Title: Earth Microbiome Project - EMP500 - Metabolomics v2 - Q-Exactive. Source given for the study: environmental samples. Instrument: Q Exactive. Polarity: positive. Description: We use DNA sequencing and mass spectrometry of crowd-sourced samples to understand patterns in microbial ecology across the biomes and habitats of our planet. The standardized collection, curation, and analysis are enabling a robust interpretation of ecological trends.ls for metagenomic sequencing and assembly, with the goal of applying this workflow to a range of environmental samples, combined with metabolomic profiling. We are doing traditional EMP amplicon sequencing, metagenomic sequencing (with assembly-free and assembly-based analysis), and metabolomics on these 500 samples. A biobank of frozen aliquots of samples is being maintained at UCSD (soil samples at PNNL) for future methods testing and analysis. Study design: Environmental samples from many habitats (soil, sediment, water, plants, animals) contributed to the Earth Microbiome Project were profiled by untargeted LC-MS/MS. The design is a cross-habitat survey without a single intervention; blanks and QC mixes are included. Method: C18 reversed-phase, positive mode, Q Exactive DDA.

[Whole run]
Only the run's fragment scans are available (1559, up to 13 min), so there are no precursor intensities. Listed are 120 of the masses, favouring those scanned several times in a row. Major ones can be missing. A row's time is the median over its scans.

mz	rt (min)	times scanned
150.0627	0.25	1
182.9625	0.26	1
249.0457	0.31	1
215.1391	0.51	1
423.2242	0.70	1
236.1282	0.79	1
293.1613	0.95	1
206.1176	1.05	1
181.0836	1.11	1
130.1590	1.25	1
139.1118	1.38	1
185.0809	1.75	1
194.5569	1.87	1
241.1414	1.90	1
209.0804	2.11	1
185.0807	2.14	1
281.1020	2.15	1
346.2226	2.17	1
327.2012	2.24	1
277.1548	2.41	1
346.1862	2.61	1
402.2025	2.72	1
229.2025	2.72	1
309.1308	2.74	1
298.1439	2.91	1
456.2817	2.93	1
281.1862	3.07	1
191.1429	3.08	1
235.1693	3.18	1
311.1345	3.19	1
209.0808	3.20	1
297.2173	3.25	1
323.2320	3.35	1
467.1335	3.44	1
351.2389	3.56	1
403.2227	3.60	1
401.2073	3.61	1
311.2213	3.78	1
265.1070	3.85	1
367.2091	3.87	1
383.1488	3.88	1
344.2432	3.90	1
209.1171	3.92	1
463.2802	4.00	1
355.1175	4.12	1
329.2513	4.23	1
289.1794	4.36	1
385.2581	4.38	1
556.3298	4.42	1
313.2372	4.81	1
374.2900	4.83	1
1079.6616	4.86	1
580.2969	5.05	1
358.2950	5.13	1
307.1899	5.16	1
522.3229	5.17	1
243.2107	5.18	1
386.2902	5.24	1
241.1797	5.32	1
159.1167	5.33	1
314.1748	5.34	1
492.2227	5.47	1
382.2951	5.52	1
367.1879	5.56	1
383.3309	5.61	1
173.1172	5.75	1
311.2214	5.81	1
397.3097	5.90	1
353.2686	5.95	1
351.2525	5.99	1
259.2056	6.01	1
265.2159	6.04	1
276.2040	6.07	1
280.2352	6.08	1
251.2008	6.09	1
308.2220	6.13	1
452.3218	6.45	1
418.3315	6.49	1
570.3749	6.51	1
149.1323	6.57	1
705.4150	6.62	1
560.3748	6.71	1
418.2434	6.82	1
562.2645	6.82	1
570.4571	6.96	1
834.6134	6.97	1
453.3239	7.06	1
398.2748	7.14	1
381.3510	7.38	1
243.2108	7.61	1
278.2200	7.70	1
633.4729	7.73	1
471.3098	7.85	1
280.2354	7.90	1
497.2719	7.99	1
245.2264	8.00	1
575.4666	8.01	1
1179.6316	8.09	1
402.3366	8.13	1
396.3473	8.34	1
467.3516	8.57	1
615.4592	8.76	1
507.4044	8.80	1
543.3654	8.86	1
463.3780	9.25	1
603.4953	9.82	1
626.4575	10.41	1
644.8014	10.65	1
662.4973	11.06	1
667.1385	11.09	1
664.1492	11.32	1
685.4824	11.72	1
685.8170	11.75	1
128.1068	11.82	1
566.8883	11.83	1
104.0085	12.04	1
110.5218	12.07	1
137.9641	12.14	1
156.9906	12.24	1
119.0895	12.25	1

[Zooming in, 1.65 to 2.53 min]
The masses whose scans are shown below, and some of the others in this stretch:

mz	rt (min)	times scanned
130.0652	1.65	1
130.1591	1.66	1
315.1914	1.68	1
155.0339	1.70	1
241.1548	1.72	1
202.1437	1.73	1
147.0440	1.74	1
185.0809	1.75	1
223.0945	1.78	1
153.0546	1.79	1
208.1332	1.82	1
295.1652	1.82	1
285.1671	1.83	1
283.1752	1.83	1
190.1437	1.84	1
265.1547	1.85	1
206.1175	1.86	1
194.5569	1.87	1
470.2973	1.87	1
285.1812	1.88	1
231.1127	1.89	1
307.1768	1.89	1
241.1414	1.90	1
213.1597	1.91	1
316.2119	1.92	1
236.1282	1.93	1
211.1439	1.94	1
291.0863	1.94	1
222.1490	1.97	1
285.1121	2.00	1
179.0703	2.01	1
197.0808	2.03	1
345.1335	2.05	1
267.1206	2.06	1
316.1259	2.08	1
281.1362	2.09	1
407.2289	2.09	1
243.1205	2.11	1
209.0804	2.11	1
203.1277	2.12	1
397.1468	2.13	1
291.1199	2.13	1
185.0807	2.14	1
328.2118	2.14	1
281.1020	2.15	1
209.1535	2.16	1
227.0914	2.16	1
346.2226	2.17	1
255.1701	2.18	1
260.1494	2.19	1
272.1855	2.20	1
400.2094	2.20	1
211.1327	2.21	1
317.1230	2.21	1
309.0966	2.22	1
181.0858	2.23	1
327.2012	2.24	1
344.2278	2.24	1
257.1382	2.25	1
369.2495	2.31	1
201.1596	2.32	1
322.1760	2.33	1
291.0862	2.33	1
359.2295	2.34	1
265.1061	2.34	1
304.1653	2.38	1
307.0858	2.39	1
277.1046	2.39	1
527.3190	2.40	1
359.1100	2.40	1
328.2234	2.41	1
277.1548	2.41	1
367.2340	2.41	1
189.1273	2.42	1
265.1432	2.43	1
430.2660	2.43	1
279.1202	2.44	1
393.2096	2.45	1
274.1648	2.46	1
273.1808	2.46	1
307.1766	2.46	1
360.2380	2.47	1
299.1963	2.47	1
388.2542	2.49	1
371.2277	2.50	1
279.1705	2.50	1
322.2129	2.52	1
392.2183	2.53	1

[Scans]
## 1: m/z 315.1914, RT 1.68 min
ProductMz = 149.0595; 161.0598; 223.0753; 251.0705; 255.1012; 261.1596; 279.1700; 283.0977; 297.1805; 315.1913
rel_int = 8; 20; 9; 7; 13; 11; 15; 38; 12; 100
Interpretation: Ion formula probably C15H27N2O5+. Another ion of the same compound would help confirm this. Confidence 0.59.
Peaks: 149.0595 C9H9O2+; 161.0598 C10H9O2+; 261.1596 C15H21N2O2+ loss of 3 H2O; 279.1700 C15H23N2O3+ loss of 2 H2O; 297.1805 C15H25N2O4+ loss of H2O; 315.1913 C15H27N2O5+ (precursor)

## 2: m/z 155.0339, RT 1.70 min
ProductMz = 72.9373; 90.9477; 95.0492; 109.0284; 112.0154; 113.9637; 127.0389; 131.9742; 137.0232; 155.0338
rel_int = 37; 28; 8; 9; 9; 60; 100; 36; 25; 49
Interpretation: Ion C7H7O4+, likely [M+H]+ of C7H6O4; structure open.

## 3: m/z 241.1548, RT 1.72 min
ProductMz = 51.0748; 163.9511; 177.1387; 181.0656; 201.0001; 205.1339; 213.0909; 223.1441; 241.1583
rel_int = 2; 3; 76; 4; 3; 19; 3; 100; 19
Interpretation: Ion C12H21N2O3+, likely [M+H]+ of C12H20N2O3; structure open. Confidence 0.97.
Peaks: 177.1387 C11H17N2+ loss of CH2O2 + H2O; 205.1339 C12H17N2O+ loss of 2 H2O; 223.1441 C12H19N2O2+ loss of H2O

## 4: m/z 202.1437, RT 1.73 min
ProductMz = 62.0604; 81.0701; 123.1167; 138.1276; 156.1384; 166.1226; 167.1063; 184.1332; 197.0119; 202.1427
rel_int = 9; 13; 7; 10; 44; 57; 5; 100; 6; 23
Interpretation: Ion C10H20NO3+, likely [M+H]+ of C10H19NO3; structure open. Confidence 0.78.
Candidates for C10H19NO3 [M+H]+, with the chance of each: 10-amino-9-oxodecanoic acid, NCC(=O)CCCCCCCC(=O)O: 10%; something else: 90%
Peaks: 62.0604 C2H8NO+; 81.0701 C6H9+; 123.1167 C9H15+ loss of CH5NO3; 138.1276 C9H16N+ loss of CH2O2 + H2O; 156.1384 C9H18NO+ loss of CH2O2; 166.1226 C10H16NO+ loss of 2 H2O; 167.1063 C10H15O2+ loss of H2O + NH3; 184.1332 C10H18NO2+ loss of H2O; 202.1427 C10H20NO3+ (precursor)

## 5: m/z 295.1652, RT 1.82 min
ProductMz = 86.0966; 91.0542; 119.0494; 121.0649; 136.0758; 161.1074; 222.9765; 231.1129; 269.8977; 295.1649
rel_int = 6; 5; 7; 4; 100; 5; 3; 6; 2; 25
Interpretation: [M+H]+ of C15H22N2O4: H-Tyr-Leu-OH, CC(C)CC(NC(=O)C(N)Cc1ccc(O)cc1)C(=O)O, or an isomer much like it. Confidence 0.93.
Candidates for C15H22N2O4 [M+H]+, with the chance of each: H-Tyr-Leu-OH, CC(C)CC(NC(=O)C(N)Cc1ccc(O)cc1)C(=O)O: 39%; H-Tyr-Ile-OH, CCC(C)C(NC(=O)C(N)Cc1ccc(O)cc1)C(=O)O: 9%; something else: 52%
Peaks: 86.0966 C5H12N+; 91.0542 C7H7+; 119.0494 C8H7O+; 136.0758 C8H10NO+; 161.1074 C10H13N2+; 231.1129 C13H15N2O2+; 295.1649 C15H23N2O4+ (precursor)

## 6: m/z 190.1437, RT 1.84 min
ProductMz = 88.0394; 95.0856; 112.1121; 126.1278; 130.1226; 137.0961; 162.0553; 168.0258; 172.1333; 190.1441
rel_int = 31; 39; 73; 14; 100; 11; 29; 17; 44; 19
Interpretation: Ion C9H20NO3+, likely [M+H]+ of C9H19NO3; structure open. Confidence 0.97.
Candidates for C9H19NO3 [M+H]+, with the chance of each: CCCCCC(O)C(N)CC(=O)O (in silico): 19%; CCCCC(O)CC(N)CC(=O)O (in silico): 3%; something else: 78%
Peaks: 88.0394 C3H6NO2+; 95.0856 C7H11+; 112.1121 C7H14N+ loss of C2H6O3; 126.1278 C8H16N+ loss of CH2O2 + H2O; 130.1226 C7H16NO+ loss of C2H4O2; 137.0961 C9H13O+ loss of 2 H2O + NH3; 172.1333 C9H18NO2+ loss of H2O; 190.1441 C9H20NO3+ (precursor)

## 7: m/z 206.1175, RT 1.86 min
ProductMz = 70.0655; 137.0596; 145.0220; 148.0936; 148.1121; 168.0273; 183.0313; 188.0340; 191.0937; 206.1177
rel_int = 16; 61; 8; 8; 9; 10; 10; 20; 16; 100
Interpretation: Ion C12H16NO2+, likely [M+H]+ of C12H15NO2; structure open. A better scan would help confirm this. Confidence 0.81.
Peaks: 70.0655 C4H8N+; 137.0596 C8H9O2+ loss of C4H7N; 148.1121 C10H14N+ loss of C2H2O2; 191.0937 C11H13NO2+•; 206.1177 C12H16NO2+ (precursor)

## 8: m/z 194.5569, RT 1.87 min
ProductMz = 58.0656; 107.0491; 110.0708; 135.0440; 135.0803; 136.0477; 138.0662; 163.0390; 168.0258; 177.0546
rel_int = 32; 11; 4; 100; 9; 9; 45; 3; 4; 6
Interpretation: No confident formula. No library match.

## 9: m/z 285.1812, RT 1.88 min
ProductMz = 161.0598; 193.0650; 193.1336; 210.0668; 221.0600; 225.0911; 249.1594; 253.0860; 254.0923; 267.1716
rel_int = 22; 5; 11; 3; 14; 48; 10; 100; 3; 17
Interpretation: Ion formula C14H25N2O4+; adduct and structure open. A better scan would help confirm this. Some main peaks are unassigned, so the spectrum may be mixed.

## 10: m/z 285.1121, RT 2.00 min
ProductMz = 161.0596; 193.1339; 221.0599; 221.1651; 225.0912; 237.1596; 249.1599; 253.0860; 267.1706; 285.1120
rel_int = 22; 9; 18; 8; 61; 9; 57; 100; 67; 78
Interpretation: Ion formula probably C17H17O4+. Confidence 0.77.
Peaks: 161.0596 C10H9O2+; 221.0599 C15H9O2+; 225.0912 C15H13O2+ loss of C2H4O2; 253.0860 C16H13O3+ loss of CH4O; 285.1120 C17H17O4+ (precursor)

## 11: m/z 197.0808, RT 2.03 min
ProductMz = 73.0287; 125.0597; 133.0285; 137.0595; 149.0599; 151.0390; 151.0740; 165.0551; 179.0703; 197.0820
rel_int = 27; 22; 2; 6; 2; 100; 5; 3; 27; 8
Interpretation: [M+H]+ of C10H12O4; best candidate, uncertain: beta-Hydroxypropiovanillone, COc1cc(C(=O)CCO)ccc1O. Confidence 0.58.
Candidates for C10H12O4 [M+H]+, with the chance of each: beta-Hydroxypropiovanillone, COc1cc(C(=O)CCO)ccc1O: 58%; 3-hydroxy-1-(3-hydroxy-4-methoxyphenyl)propan-1-one, COc1ccc(C(=O)CCO)cc1O: 3%; something else: 39%
Peaks: 73.0287 C3H5O2+; 125.0597 C7H9O2+ loss of C3H4O2; 137.0595 C8H9O2+ loss of C2H4O2; 151.0390 C8H7O3+ loss of C2H6O; 179.0703 C10H11O3+ loss of H2O; 197.0820 C10H13O4+ (precursor)

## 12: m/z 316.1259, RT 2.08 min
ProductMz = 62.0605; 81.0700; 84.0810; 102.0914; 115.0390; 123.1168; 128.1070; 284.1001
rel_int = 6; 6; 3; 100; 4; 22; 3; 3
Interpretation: Ion formula probably C18H19O5+. The selected precursor is its M+1 isotope peak.

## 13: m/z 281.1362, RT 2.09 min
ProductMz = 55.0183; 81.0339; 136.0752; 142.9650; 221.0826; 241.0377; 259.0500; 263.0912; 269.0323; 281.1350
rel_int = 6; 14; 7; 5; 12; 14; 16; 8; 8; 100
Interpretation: Ion formula probably C13H22NaO5+. Another ion of the same compound would help confirm this.

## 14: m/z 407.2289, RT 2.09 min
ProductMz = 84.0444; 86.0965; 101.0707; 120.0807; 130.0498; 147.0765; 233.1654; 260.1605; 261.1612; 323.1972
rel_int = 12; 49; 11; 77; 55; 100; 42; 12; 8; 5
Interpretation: [M+H]+ of C20H30N4O5; a weak lead is Phe-Leu-Gln, CC(C)CC(NC(=O)C(N)Cc1ccccc1)C(=O)NC(CCC(N)=O)C(=O)O or something close to it. Confidence 0.53.
Candidates for C20H30N4O5 [M+H]+, with the chance of each: Phe-Leu-Gln, CC(C)CC(NC(=O)C(N)Cc1ccccc1)C(=O)NC(CCC(N)=O)C(=O)O: 41%; Phe-Ile-Gln, CCC(C)C(NC(=O)C(N)Cc1ccccc1)C(=O)NC(CCC(N)=O)C(=O)O: 8%; something else: 51%
Peaks: 84.0444 C4H6NO+; 86.0965 C5H12N+; 101.0707 C4H9N2O+; 120.0807 C8H10N+; 130.0498 C5H8NO3+; 147.0765 C5H11N2O3+; 233.1654 C14H21N2O+; 260.1605 C11H22N3O4+; 323.1972 C17H27N2O4+ loss of C3H4N2O

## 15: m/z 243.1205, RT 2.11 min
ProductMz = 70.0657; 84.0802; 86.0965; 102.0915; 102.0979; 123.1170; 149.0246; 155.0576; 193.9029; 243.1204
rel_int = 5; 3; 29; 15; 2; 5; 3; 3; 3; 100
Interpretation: By mass alone: 102.0915 C5H12NO+, 86.0965 C5H12N+. No confident formula. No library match.

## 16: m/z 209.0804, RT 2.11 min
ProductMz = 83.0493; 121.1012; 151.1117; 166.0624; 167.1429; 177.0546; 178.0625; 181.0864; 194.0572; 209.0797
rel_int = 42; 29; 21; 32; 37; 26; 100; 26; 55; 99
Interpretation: Ion C11H13O4+, likely [M+H-H2O]+ of C11H14O5; structure open. A better scan would help confirm this. Confidence 0.76.
Candidates, with the chance of each: 4,5,6-trimethoxy-2,3-dihydro-1-benzofuran-3-ol, COc1cc2c(c(OC)c1OC)C(O)CO2 as [M+H-H2O]+: 8%; 4,6,7-trimethoxy-1-benzofuran, COc1cc(OC)c2ccoc2c1OC as [M+H]+: 4%; something else: 88%
Peaks: 83.0493 C5H7O+; 121.1012 C9H13+ loss of C2O4; 166.0624 C9H10O3+•; 177.0546 C10H9O3+ loss of CH4O; 178.0625 C10H10O3+•; 181.0864 C10H13O3+ loss of CO; 194.0572 C10H10O4+•; 209.0797 C11H13O4+ (precursor)

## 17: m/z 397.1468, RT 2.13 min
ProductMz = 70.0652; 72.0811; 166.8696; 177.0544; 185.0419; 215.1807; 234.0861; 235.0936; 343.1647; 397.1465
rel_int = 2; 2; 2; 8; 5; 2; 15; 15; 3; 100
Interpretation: Precursor loses C6H10O5 to 235.0936. By mass alone: 72.0811 C4H10N+, 70.0652 C4H8N+. No confident formula. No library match.

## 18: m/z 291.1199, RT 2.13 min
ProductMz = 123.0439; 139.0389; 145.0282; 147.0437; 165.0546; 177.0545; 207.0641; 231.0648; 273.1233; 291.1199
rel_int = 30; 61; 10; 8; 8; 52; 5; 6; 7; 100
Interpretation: Ion formula probably C14H20NaO5+. Confidence 0.56.
Peaks: 123.0439 C7H7O2+; 139.0389 C7H7O3+; 145.0282 C9H5O2+; 147.0437 C9H7O2+; 165.0546 C9H9O3+; 177.0545 C10H9O3+; 291.1199 C14H20NaO5+ (precursor)

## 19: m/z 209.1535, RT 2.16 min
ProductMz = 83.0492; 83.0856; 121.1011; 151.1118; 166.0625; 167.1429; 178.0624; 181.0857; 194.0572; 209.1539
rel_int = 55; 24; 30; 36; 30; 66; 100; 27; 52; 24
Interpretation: Ion C13H21O2+, likely [M+H]+ of C13H20O2; structure open. Confidence 0.80.
Candidates for C13H20O2 [M+H]+, with the chance of each: CC(=O)C=CC12OC1(C)CCCC2(C)C: 18%; hydroxy-beta-ionone, CC(=O)C=CC1=C(C)CC(O)CC1(C)C: 7%; something else: 75%
Peaks: 83.0492 C5H7O+; 83.0856 C6H11+; 121.1011 C9H13+ loss of C4H8O2; 151.1118 C10H15O+ loss of C3H6O; 167.1429 C11H19O+ loss of C2H2O; 209.1539 C13H21O2+ (precursor)

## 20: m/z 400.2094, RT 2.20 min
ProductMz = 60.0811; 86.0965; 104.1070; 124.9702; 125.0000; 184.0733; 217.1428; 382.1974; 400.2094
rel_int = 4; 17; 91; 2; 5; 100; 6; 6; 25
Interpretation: A weak lead: LPC 8:0;O, C16H34NO8P, [M+H]+. Confidence 0.62.
Peaks: 60.0811 C3H10N+; 86.0965 C5H12N+; 104.1070 C5H14NO+; 125.0000 C2H6O4P+; 184.0733 C5H15NO4P+; 217.1428 C11H21O4+; 400.2094 C16H35NO8P+ (precursor)

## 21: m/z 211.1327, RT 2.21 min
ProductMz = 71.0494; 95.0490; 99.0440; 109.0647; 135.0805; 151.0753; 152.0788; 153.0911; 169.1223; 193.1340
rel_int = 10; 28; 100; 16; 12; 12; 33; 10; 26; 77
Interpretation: Ion C12H19O3+, likely [M+H]+ of C12H18O3; structure open. Confidence 0.81.
Peaks: 71.0494 C4H7O+; 95.0490 C6H7O+; 99.0440 C5H7O2+; 109.0647 C7H9O+; 135.0805 C9H11O+ loss of C3H8O2; 151.0753 C9H11O2+ loss of C3H8O; 153.0911 C9H13O2+ loss of C3H6O; 169.1223 C10H17O2+ loss of C2H2O

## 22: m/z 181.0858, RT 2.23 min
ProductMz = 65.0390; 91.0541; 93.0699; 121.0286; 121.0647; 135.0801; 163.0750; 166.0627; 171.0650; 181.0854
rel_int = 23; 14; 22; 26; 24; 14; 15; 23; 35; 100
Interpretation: Ion formula C10H13O3+; adduct and structure open. Confidence 0.99.
Peaks: 65.0390 C5H5+; 91.0541 C7H7+ loss of C3H6O3; 93.0699 C7H9+ loss of C3H4O3; 121.0286 C7H5O2+ loss of C3H8O; 121.0647 C8H9O+ loss of C2H4O2; 135.0801 C9H11O+ loss of CH2O2; 163.0750 C10H11O2+ loss of H2O; 166.0627 C9H10O3+•; 181.0854 C10H13O3+ (precursor)

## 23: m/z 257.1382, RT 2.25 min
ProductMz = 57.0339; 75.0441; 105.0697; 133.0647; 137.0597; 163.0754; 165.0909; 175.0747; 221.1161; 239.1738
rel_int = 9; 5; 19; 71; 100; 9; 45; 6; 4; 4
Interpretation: [M+H]+ of C13H20O5; best candidate, uncertain: 2-[4-(3-Hydroxypropyl)-2-methoxyphenoxy]-1,3-propanediol, COc1cc(CCCO)ccc1OC(CO)CO. Confidence 0.65.
Candidates for C13H20O5 [M+H]+, with the chance of each: 2-[4-(3-Hydroxypropyl)-2-methoxyphenoxy]-1,3-propanediol, COc1cc(CCCO)ccc1OC(CO)CO: 65%; something else: 35%
Peaks: 57.0339 C3H5O+; 75.0441 C3H7O2+; 105.0697 C8H9+; 133.0647 C9H9O+; 137.0597 C8H9O2+; 163.0754 C10H11O2+; 165.0909 C10H13O2+ loss of C3H8O3; 175.0747 C11H11O2+

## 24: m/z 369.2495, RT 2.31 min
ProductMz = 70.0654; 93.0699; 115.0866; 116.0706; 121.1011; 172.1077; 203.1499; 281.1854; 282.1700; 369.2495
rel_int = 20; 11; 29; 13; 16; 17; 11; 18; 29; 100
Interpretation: Ion C18H33N4O4+, likely [M+H]+ of C18H32N4O4; structure open. Confidence 0.78.
Peaks: 70.0654 C4H8N+; 93.0699 C7H9+; 115.0866 C5H11N2O+; 116.0706 C5H10NO2+; 121.1011 C9H13+; 172.1077 C7H14N3O2+; 203.1499 C8H19N4O2+; 281.1854 C15H25N2O3+ loss of C3H8N2O; 282.1700 C15H24NO4+ loss of C3H9N3; 369.2495 C18H33N4O4+ (precursor)

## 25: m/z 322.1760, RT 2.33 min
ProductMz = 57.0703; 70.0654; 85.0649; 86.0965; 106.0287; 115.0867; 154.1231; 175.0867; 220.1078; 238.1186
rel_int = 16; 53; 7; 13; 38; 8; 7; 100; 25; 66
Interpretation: [M+H]+ of C16H23N3O4; a weak lead is Val-Gly-Phe, CC(C)C(N)C(=O)NCC(=O)NC(Cc1ccccc1)C(=O)O or something close to it. Confidence 0.60. Likely class: Polypeptides. A better scan would help confirm this.
Peaks: 57.0703 C4H9+; 70.0654 C4H8N+; 85.0649 C5H9O+; 86.0965 C5H12N+; 106.0287 C6H4NO+; 115.0867 C5H11N2O+; 154.1231 C9H16NO+; 175.0867 C10H11N2O+; 220.1078 C11H14N3O2+; 238.1186 C11H16N3O3+ loss of C5H8O

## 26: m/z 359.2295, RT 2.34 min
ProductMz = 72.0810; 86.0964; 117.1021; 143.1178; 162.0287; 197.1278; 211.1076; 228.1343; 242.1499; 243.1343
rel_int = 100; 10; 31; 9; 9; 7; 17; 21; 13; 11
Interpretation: [M+H]+ of C16H30N4O5; a weak lead is Val-Gln-Ile, CCC(C)C(NC(=O)C(CCC(N)=O)NC(=O)C(N)C(C)C)C(=O)O or something close to it. Confidence 0.50.
Candidates for C16H30N4O5 [M+H]+, with the chance of each: Val-Gln-Ile, CCC(C)C(NC(=O)C(CCC(N)=O)NC(=O)C(N)C(C)C)C(=O)O: 15%; Val-Gln-Leu, CC(C)CC(NC(=O)C(CCC(N)=O)NC(=O)C(N)C(C)C)C(=O)O: 13%; something else: 72%
Peaks: 72.0810 C4H10N+; 86.0964 C5H12N+; 117.1021 C5H13N2O+; 143.1178 C7H15N2O+; 197.1278 C10H17N2O2+; 211.1076 C10H15N2O3+; 228.1343 C10H18N3O3+; 242.1499 C11H20N3O3+; 243.1343 C11H19N2O4+

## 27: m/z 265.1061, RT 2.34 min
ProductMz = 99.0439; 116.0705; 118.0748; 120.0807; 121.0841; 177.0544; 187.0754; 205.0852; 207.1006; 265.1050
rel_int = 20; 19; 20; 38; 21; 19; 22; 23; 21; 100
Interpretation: Precursor loses C2H4O2 to 205.0852. By mass alone: 120.0807 C8H10N+, 116.0705 C5H10NO2+, 99.0439 C5H7O2+. No confident formula. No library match.

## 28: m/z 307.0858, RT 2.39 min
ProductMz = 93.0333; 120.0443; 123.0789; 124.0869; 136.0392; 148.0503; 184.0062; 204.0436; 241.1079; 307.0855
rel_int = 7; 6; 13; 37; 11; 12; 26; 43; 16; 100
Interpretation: [M+H]+ of C13H14N4O3S, probably Cc1cc(C)nc(NS(=O)(=O)c2ccc(NC=O)cc2)n1. Confidence 0.73. Likely class: Benzene and substituted derivatives.
Candidates for C13H14N4O3S [M+H]+, with the chance of each: Cc1cc(C)nc(NS(=O)(=O)c2ccc(NC=O)cc2)n1: 73%; something else: 27%
Peaks: 93.0333 C6H5O+; 120.0443 C7H6NO+ (piece *c1ccc(NC=O)cc1); 123.0789 C6H9N3+•; 124.0869 C6H10N3+ (piece *Nc1nc(C)cc(C)n1); 136.0392 C7H6NO2+; 148.0503 C7H6N3O+; 184.0062 C7H6NO3S+ (piece *S(=O)(=O)c1ccc(NC=O)cc1); 204.0436 C6H10N3O3S+; 241.1079 C13H13N4O+ loss of H2O2S; 307.0855 C13H15N4O3S+ (precursor)

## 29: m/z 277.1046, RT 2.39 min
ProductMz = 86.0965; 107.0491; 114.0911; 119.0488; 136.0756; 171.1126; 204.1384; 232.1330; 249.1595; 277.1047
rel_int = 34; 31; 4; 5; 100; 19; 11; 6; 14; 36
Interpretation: By mass alone: 171.1126 C8H15N2O2+, 136.0756 C8H10NO+, 107.0491 C7H7O+, 86.0965 C5H12N+. Candidate ion formulas, none certain: C11H21N2O2S2+ 0.10; C11H13N6O3+ 0.09. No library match.

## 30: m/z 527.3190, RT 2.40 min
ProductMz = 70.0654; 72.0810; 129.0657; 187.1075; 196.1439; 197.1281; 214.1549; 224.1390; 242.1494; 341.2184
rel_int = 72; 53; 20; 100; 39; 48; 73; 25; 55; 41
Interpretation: Ion C24H43N6O7+, likely [M+H]+ of C24H42N6O7; structure open. Confidence 0.85.
Peaks: 70.0654 C4H8N+; 72.0810 C4H10N+; 129.0657 C5H9N2O2+; 187.1075 C8H15N2O3+; 196.1439 C10H18N3O+; 197.1281 C10H17N2O2+; 214.1549 C10H20N3O2+; 224.1390 C11H18N3O2+; 242.1494 C11H20N3O3+; 341.2184 C16H29N4O4+

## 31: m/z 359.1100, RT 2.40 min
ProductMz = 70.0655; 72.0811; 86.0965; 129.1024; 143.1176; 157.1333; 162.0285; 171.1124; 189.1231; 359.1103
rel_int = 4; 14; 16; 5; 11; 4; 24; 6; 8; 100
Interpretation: By mass alone: 171.1124 C8H15N2O2+, 157.1333 C8H17N2O+, 143.1176 C7H15N2O+, 129.1024 C6H13N2O+, 86.0965 C5H12N+, 72.0811 C4H10N+, 70.0655 C4H8N+. No confident formula. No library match.

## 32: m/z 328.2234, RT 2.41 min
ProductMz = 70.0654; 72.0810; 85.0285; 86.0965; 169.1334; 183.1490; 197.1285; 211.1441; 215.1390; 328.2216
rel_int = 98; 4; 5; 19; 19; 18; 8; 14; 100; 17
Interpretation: Ion C16H30N3O4+, likely [M+H]+ of C16H29N3O4; structure open. Confidence 0.98.
Candidates for C16H29N3O4 [M+H]+, with the chance of each: Ile-Pro-Val, CCC(C)C(N)C(=O)N1CCCC1C(=O)NC(C(=O)O)C(C)C: 28%; Leu-Pro-Val, CC(C)CC(N)C(=O)N1CCCC1C(=O)NC(C(=O)O)C(C)C: 10%; CCC(C)C(NC(=O)C1CCCN1C(=O)C(N)C(C)C)C(=O)O: 3%; something else: 59%
Peaks: 70.0654 C4H8N+; 85.0285 C4H5O2+; 86.0965 C5H12N+; 169.1334 C9H17N2O+; 183.1490 C10H19N2O+; 197.1285 C10H17N2O2+; 211.1441 C11H19N2O2+; 215.1390 C10H19N2O3+; 328.2216 C16H30N3O4+ (precursor)

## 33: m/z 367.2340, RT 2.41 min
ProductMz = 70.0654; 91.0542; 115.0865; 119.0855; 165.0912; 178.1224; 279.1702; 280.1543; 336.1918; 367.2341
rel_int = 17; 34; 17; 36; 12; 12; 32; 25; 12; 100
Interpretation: Ion formula probably C18H31N4O4+. Confidence 0.52.
Peaks: 70.0654 C4H8N+; 91.0542 C7H7+; 115.0865 C5H11N2O+; 119.0855 C9H11+; 165.0912 C10H13O2+; 178.1224 C11H16NO+; 279.1702 C15H23N2O3+ loss of C3H8N2O; 280.1543 C15H22NO4+ loss of C3H9N3; 336.1918 C17H26N3O4+ loss of CH5N; 367.2341 C18H31N4O4+ (precursor)

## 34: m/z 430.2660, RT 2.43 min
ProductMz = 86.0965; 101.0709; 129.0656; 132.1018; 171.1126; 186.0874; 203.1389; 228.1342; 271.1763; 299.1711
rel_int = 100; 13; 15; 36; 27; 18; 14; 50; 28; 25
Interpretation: Ion C19H36N5O6+, likely [M+H]+ of C19H35N5O6; structure open. Confidence 0.92.
Peaks: 86.0965 C5H12N+; 101.0709 C4H9N2O+; 129.0656 C5H9N2O2+; 132.1018 C6H14NO2+; 171.1126 C8H15N2O2+; 186.0874 C7H12N3O3+; 203.1389 C9H19N2O3+; 228.1342 C10H18N3O3+; 271.1763 C12H23N4O3+; 299.1711 C13H23N4O4+

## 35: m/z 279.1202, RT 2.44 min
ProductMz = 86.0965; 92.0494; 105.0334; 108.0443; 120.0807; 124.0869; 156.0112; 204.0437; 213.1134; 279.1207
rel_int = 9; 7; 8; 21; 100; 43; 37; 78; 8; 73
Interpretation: By mass alone: 124.0869 C6H10N3+, 120.0807 C8H10N+, 108.0443 C6H6NO+, 92.0494 C6H6N+, 86.0965 C5H12N+. No confident formula. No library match.

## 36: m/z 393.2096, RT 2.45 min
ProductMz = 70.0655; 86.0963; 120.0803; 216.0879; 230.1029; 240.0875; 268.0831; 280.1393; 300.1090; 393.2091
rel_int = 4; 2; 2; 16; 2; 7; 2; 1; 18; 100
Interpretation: By mass alone: 120.0803 C8H10N+, 86.0963 C5H12N+, 70.0655 C4H8N+. No confident formula. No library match.

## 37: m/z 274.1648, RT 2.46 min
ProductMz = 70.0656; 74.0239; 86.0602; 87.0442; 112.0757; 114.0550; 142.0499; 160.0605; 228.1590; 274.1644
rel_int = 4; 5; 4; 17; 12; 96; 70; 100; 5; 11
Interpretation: Ion C13H24NO5+, likely [M+H]+ of C13H23NO5; structure open. Confidence 0.99.
Candidates for C13H23NO5 [M+H]+, with the chance of each: CCCCCC(=O)CC(NCCCC(=O)O)C(=O)O (in silico): 21%; something else: 79%
Peaks: 70.0656 C4H8N+; 74.0239 C2H4NO2+; 86.0602 C4H8NO+; 87.0442 C4H7O2+; 112.0757 C6H10NO+; 114.0550 C5H8NO2+; 142.0499 C6H8NO3+; 160.0605 C6H10NO4+; 228.1590 C12H22NO3+ loss of CH2O2; 274.1644 C13H24NO5+ (precursor)

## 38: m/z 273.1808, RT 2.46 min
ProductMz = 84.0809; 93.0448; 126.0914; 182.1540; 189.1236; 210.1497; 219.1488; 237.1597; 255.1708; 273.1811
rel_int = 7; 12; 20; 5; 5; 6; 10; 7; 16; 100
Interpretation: Ion C13H25N2O4+, likely [M+H]+ of C13H24N2O4; structure open. Confidence 0.80.
Candidates for C13H24N2O4 [M+H]+, with the chance of each: CC(=O)N1CCC(NC2CC(CO)C(O)C2O)CC1: 34%; something else: 66%
Peaks: 84.0809 C5H10N+; 93.0448 C5H5N2+; 126.0914 C7H12NO+; 182.1540 C11H20NO+ loss of C2H5NO3; 189.1236 C8H17N2O3+ loss of C5H8O; 210.1497 C12H20NO2+ loss of CH5NO2; 219.1488 C13H19N2O+ loss of 3 H2O; 237.1597 C13H21N2O2+ loss of 2 H2O; 255.1708 C13H23N2O3+ loss of H2O; 273.1811 C13H25N2O4+ (precursor)

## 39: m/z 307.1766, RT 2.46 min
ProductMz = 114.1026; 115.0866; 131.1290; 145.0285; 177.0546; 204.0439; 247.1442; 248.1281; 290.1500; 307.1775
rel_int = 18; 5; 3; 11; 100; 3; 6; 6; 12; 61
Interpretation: Level 3: C15H22N4O3 | [M+H]+ | Feruloyl agmatine or isomer | COc1cc(C=CC(=O)NCCCCN=C(N)N)ccc1O.
Peaks: 114.1026 C5H12N3+; 131.1290 C5H15N4+; 145.0285 C9H5O2+; 177.0546 C10H9O3+; 307.1775 C15H23N4O3+ (precursor)

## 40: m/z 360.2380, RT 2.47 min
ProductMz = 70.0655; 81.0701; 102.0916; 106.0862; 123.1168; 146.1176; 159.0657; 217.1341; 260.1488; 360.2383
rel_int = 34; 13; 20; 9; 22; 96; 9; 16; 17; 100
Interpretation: Ion C18H34NO6+, likely [M+H]+ of C18H33NO6; structure open. Confidence 0.94.
Candidates for C18H33NO6 [M+H]+, with the chance of each: COC(=O)CCC(=O)OC1CC(C)(C)N(OCC(C)(C)O)C(C)(C)C1: 4%; CC(C)(O)CON1C(C)(C)CC(OC(=O)CCCC(=O)O)CC1(C)C: 3%; CC1(C)CC(O)CC(C)(C)N1CCOCCOC(=O)CCCC(=O)O (in silico): 3%; something else: 90%
Peaks: 70.0655 C4H8N+; 81.0701 C6H9+; 102.0916 C5H12NO+; 106.0862 C4H12NO2+; 123.1168 C9H15+; 146.1176 C7H16NO2+; 159.0657 C7H11O4+; 260.1488 C12H22NO5+; 360.2383 C18H34NO6+ (precursor)

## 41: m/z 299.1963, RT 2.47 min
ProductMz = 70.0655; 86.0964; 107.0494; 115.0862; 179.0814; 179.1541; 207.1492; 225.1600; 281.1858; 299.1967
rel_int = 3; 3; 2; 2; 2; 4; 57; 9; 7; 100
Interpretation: Ion formula probably C15H27N2O4+. Confidence 0.63.
Peaks: 70.0655 C4H8N+; 86.0964 C5H12N+; 179.1541 C11H19N2+; 207.1492 C12H19N2O+ loss of C3H8O3; 225.1600 C12H21N2O2+ loss of C3H6O2; 281.1858 C15H25N2O3+ loss of H2O; 299.1967 C15H27N2O4+ (precursor)

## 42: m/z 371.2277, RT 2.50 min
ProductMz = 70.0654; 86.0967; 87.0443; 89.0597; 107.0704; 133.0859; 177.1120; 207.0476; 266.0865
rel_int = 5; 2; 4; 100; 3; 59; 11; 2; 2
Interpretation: [M+H]+ of C16H34O9: Octaethylene glycol, OCCOCCOCCOCCOCCOCCOCCOCCO. Confidence 0.92.
Candidates for C16H34O9 [M+H]+, with the chance of each: Octaethylene glycol, OCCOCCOCCOCCOCCOCCOCCOCCO: 92%; something else: 8%
Peaks: 89.0597 C4H9O2+ (piece *CCOCCO); 133.0859 C6H13O3+ (piece *CCOCCOCCO); 177.1120 C8H17O4+ (piece *CCOCCOCCOCCO)

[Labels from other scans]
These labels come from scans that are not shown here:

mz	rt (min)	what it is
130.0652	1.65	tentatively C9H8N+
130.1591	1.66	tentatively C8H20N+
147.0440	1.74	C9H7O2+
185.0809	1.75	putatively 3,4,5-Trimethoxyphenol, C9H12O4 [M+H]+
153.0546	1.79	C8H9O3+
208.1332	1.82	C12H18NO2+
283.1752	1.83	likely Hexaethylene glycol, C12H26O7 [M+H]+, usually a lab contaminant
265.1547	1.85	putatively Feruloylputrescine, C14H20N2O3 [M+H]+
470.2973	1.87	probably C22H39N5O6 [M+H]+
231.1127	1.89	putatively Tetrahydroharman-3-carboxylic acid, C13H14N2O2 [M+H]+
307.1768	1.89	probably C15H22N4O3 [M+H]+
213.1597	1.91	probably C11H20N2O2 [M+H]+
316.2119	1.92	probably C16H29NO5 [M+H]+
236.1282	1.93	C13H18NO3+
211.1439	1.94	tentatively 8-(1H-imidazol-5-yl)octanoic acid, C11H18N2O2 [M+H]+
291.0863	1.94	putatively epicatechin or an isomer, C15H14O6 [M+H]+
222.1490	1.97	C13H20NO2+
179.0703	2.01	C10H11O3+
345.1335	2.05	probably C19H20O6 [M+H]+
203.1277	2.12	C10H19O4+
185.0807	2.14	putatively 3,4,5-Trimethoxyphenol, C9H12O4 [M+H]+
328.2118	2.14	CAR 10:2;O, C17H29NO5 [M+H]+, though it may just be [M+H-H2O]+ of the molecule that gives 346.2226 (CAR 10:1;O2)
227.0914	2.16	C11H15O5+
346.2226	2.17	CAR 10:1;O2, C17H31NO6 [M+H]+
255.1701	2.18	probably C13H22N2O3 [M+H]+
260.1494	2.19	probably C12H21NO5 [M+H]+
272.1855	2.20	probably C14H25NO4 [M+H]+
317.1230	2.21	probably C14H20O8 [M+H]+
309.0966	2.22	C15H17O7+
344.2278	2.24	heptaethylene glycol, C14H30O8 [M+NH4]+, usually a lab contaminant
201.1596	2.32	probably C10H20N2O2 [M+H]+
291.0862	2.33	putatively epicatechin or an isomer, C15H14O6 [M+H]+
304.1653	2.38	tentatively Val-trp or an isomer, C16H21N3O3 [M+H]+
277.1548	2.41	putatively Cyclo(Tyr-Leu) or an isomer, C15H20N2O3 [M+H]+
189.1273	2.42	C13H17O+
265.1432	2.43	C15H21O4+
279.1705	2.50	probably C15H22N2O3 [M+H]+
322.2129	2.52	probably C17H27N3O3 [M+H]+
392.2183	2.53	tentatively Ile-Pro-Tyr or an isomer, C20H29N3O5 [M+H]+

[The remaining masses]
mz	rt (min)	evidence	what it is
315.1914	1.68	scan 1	tentatively C15H27N2O5+
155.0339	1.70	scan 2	probably C7H6O4 [M+H]+
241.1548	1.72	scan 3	probably C12H20N2O3 [M+H]+
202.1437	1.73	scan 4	probably C10H19NO3 [M+H]+
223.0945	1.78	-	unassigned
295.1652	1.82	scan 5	H-Tyr-Leu-OH or an isomer, C15H22N2O4 [M+H]+
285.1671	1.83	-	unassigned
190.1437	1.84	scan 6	probably C9H19NO3 [M+H]+
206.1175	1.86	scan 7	probably C12H15NO2 [M+H]+
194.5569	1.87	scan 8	unassigned
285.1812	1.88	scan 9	probably C14H25N2O4+ (the spectrum may be mixed)
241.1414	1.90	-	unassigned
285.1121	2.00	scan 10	tentatively C17H17O4+
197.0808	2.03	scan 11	tentatively beta-Hydroxypropiovanillone, C10H12O4 [M+H]+
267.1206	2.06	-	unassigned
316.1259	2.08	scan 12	perhaps an isotope peak of C18H19O5+
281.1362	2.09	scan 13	tentatively C13H22NaO5+
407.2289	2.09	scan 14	tentatively Phe-Leu-Gln or an isomer, C20H30N4O5 [M+H]+
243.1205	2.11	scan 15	unassigned
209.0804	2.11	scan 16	probably C11H14O5 [M+H-H2O]+
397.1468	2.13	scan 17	unassigned
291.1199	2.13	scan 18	tentatively C14H20NaO5+
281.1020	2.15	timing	probably [M+H-2H2O]+ of the molecule that gives 317.1230 (C14H20O8)
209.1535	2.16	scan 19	probably C13H20O2 [M+H]+
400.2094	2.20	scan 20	tentatively LPC 8:0;O, C16H34NO8P [M+H]+
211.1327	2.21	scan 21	probably C12H18O3 [M+H]+
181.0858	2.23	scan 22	C10H13O3+
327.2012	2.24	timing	probably [M+H]+ of the molecule that gives 344.2278 (heptaethylene glycol), usually a lab contaminant
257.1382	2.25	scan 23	tentatively 2-[4-(3-Hydroxypropyl)-2-methoxyphenoxy]-1,3-propanediol, C13H20O5 [M+H]+
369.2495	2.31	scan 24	probably C18H32N4O4 [M+H]+
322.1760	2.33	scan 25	tentatively Val-Gly-Phe or an isomer, C16H23N3O4 [M+H]+
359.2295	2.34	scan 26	tentatively Val-Gln-Ile or an isomer, C16H30N4O5 [M+H]+
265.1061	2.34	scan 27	unassigned
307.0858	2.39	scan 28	likely Cc1cc(C)nc(NS(=O)(=O)c2ccc(NC=O)cc2)n1, C13H14N4O3S [M+H]+
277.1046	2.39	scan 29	unassigned
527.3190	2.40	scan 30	probably C24H42N6O7 [M+H]+
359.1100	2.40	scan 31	unassigned
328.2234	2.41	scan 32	probably C16H29N3O4 [M+H]+
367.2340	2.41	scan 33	tentatively C18H31N4O4+
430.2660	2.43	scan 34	probably C19H35N5O6 [M+H]+
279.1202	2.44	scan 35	unassigned
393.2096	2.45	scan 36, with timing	probably [M+Na]+ of the molecule that gives 371.2277 (Octaethylene glycol), usually a lab contaminant
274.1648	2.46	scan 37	probably C13H23NO5 [M+H]+
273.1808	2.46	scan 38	probably C13H24N2O4 [M+H]+
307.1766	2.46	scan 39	tentatively Feruloyl agmatine or an isomer, C15H22N4O3 [M+H]+
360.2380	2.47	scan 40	probably C18H33NO6 [M+H]+
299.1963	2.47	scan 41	tentatively C15H27N2O4+
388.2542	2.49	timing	probably [M+NH4]+ of the molecule that gives 371.2277 (Octaethylene glycol), usually a lab contaminant
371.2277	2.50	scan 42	Octaethylene glycol, C16H34O9 [M+H]+, usually a lab contaminant

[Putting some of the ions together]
- At 2.21 min, 2 masses probably come from one molecule, C14H20O8: 317.1230 [M+H]+ and 281.1020 [M+H-2H2O]+.
- At 2.24 min, 2 masses probably come from one molecule, heptaethylene glycol (C14H30O8), usually a lab contaminant: 344.2278 [M+NH4]+ and 327.2012 [M+H]+.
- At 2.50 min, 3 masses probably come from one molecule, Octaethylene glycol (C16H34O9), usually a lab contaminant: 371.2277 [M+H]+, 393.2096 [M+Na]+ and 388.2542 [M+NH4]+.